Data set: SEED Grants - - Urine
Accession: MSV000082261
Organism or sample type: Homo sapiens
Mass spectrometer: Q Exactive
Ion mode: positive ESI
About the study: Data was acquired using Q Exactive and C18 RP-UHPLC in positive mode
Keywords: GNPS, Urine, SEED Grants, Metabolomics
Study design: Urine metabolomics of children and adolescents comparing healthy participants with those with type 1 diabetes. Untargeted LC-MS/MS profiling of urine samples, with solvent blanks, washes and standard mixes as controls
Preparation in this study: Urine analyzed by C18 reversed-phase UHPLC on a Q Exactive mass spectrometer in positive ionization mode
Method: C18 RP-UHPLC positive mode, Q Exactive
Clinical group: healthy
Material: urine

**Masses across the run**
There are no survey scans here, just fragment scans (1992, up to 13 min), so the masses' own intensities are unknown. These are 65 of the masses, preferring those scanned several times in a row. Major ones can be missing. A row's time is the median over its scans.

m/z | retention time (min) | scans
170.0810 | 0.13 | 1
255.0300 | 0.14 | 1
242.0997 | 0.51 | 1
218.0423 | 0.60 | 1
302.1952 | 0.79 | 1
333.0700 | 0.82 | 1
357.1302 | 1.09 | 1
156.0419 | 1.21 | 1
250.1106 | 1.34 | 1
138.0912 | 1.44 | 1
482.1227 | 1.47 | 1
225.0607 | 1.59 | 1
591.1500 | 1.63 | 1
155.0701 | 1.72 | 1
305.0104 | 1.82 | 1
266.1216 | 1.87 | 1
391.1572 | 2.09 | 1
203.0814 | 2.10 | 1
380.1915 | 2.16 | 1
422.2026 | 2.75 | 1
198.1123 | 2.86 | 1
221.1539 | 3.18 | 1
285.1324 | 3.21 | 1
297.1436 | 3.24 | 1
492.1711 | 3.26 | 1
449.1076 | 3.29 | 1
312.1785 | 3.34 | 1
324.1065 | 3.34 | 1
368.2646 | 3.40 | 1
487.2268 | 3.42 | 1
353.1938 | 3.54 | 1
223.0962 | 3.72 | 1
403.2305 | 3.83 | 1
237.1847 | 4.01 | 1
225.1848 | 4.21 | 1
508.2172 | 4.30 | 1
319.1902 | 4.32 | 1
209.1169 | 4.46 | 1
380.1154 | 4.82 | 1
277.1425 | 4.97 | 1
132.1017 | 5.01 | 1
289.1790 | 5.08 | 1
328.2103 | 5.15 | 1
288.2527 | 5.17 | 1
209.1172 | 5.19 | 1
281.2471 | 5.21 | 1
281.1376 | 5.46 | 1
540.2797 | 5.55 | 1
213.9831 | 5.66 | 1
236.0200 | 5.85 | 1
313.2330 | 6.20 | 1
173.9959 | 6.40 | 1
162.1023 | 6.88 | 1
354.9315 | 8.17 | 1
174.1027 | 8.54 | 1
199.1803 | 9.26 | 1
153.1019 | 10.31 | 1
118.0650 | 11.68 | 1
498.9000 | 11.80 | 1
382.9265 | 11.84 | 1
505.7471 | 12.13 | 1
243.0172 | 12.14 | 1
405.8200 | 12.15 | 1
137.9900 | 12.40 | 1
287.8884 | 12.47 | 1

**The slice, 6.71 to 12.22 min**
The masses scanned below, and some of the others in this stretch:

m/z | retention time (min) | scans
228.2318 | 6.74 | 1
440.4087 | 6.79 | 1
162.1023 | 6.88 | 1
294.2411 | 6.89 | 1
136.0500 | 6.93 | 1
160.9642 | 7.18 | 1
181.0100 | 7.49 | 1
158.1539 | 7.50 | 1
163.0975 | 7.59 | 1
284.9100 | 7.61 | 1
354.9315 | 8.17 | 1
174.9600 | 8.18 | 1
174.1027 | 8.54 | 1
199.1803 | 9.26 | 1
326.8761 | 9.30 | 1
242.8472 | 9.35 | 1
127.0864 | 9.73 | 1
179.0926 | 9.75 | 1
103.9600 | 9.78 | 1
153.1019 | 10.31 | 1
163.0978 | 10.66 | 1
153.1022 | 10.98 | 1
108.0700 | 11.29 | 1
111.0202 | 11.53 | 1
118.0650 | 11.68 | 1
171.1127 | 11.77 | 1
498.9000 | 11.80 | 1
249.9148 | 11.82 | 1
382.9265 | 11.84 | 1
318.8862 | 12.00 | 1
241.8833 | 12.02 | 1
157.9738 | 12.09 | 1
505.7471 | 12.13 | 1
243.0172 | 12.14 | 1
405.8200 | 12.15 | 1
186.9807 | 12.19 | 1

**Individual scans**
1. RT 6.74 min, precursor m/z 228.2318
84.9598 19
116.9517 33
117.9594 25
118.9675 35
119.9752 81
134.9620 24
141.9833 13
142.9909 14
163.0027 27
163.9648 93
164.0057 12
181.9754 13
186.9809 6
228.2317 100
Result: Reads as inorganic or metal-containing ion.

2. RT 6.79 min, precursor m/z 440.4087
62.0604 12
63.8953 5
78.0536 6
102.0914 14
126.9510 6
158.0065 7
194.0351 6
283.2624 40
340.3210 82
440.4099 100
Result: C27H54NO3+; most likely C27H53NO3 as [M+H]+. No structure assigned.
Annotated peaks:
440.4099 = precursor
340.3210 = C21H42NO2+
283.2624 = C18H35O2+
102.0914 = C5H12NO+
62.0604 = C2H8NO+
Chance of each structure for C27H53NO3 [M+H]+:
CCCCCCCCCCCCCCCC(=O)OCCN1C(C)(C)CC(O)CC1(C)C (in silico) 0.20
not listed 0.80

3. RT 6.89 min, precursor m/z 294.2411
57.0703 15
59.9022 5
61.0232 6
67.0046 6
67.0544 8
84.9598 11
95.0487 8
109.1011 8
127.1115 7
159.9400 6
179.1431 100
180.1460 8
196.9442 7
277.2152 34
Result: Precursor loses NH3 to 277.2152. Candidate ion formulas, none certain: C18H32NO2+, score 0.72. If C18H32NO2+: assigned product ions: 277.2152 C18H29O2+, 179.1431 C12H19O+, 127.1115 C8H15O+, 109.1011 C8H13+, 95.0487 C6H7O+, 67.0544 C5H7+, 57.0703 C4H9+.

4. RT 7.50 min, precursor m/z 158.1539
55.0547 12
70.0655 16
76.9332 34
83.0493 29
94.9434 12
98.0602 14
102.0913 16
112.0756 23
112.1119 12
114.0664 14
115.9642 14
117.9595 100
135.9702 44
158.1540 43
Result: Best ion formula, uncertain: C9H20NO+. Some main peaks are unassigned, so the spectrum may be mixed.

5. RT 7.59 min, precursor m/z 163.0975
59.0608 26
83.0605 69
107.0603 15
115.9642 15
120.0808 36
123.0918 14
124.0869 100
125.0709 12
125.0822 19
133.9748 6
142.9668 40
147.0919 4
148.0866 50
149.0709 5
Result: Best ion formula, uncertain: C8H11N4+.
Annotated peaks:
125.0822 = C5H9N4+
124.0869 = C6H10N3+
123.0918 = C7H11N2+
107.0603 = C6H7N2+
83.0605 = C4H7N2+
59.0608 = C2H7N2+

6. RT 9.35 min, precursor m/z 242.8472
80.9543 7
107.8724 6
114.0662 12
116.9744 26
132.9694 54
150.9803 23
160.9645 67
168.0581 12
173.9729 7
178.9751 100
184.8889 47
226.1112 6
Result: Reads as inorganic or metal-containing ion.

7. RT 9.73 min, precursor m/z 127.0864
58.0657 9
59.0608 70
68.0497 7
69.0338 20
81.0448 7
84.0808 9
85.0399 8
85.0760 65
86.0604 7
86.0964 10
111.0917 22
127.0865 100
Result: C6H11N2O+; most likely C6H10N2O as [M+H]+. No structure assigned.
Annotated peaks:
127.0865 = precursor
86.0604 = C4H8NO+
85.0760 = C4H9N2+
85.0399 = C3H5N2O+
84.0808 = C5H10N+
81.0448 = C4H5N2+
69.0338 = C4H5O+
68.0497 = C4H6N+
59.0608 = C2H7N2+
58.0657 = C3H8N+
Chance of each structure for C6H10N2O [M+H]+:
2,4-dimethyl-4,5-dihydro-1H-pyrimidin-6-one, CC1=NC(C)CC(=O)N1 0.20
2,5-dimethyl-4,5-dihydro-1H-pyrimidin-6-one, CC1=NCC(C)C(=O)N1 0.07
not listed 0.73

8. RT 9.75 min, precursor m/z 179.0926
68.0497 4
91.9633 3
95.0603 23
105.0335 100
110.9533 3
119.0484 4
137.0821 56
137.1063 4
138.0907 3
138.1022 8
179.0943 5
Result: Best ion formula, uncertain: C8H11N4O+.
Annotated peaks:
179.0943 = precursor
137.0821 = C6H9N4+
95.0603 = C5H7N2+
68.0497 = C4H6N+

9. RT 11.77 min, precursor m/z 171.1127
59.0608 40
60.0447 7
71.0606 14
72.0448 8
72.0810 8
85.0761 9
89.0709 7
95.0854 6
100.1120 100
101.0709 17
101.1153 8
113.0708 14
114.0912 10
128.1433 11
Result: Ion formula C8H15N2O2+; adduct and structure open.
Annotated peaks:
114.0912 = C6H12NO+
113.0708 = C5H9N2O+
101.0709 = C4H9N2O+
100.1120 = C6H14N+
95.0854 = C7H11+
89.0709 = C3H9N2O+
85.0761 = C4H9N2+
72.0810 = C4H10N+
72.0448 = C3H6NO+
71.0606 = C3H7N2+
60.0447 = C2H6NO+
59.0608 = C2H7N2+

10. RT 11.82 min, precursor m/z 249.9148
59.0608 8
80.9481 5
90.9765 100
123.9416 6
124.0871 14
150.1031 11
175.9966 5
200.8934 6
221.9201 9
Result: Reads as inorganic or metal-containing ion.

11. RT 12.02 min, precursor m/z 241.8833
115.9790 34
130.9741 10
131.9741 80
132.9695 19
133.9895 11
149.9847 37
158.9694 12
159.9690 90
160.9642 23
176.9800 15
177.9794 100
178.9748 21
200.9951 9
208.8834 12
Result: Reads as inorganic or metal-containing ion.

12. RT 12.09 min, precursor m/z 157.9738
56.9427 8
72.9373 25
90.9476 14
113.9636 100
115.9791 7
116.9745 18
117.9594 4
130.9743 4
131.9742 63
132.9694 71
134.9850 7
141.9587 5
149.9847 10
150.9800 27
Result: Reads as inorganic or metal-containing ion.

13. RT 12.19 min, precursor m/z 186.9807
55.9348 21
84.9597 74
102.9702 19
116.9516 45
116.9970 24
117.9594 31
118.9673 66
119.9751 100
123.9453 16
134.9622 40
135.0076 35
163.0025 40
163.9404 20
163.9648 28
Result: Reads as inorganic or metal-containing ion.

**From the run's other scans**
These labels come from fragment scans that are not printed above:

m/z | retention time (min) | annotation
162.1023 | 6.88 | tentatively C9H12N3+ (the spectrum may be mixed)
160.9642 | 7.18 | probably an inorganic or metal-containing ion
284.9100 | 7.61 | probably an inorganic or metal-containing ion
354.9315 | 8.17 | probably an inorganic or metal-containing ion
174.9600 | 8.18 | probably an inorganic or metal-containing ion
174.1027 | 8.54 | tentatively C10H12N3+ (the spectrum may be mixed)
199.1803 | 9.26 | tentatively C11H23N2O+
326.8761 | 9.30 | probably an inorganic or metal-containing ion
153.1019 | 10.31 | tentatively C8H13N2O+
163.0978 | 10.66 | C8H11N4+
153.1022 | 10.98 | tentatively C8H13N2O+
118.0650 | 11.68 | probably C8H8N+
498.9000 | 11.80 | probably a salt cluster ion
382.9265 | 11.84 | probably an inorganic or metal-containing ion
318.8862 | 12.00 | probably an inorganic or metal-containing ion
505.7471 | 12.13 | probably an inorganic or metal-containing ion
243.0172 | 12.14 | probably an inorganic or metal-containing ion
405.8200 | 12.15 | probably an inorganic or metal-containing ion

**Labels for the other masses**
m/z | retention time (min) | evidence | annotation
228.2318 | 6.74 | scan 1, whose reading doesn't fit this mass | unknown
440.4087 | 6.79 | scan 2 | probably C27H53NO3 [M+H]+
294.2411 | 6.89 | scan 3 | unknown
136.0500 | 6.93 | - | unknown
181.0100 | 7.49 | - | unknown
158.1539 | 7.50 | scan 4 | tentatively C9H20NO+ (the spectrum may be mixed)
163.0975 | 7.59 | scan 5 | tentatively C8H11N4+
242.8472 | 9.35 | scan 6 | probably an inorganic or metal-containing ion
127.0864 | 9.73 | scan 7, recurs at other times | probably C6H10N2O [M+H]+ (perhaps background, or a peak's tail)
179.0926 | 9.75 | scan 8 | tentatively C8H11N4O+
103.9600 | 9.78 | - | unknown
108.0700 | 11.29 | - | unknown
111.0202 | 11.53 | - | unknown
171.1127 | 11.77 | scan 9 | C8H15N2O2+
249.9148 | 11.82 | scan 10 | probably an inorganic or metal-containing ion
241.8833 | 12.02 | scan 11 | probably an inorganic or metal-containing ion
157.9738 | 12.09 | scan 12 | probably an inorganic or metal-containing ion
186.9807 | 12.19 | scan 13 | probably an inorganic or metal-containing ion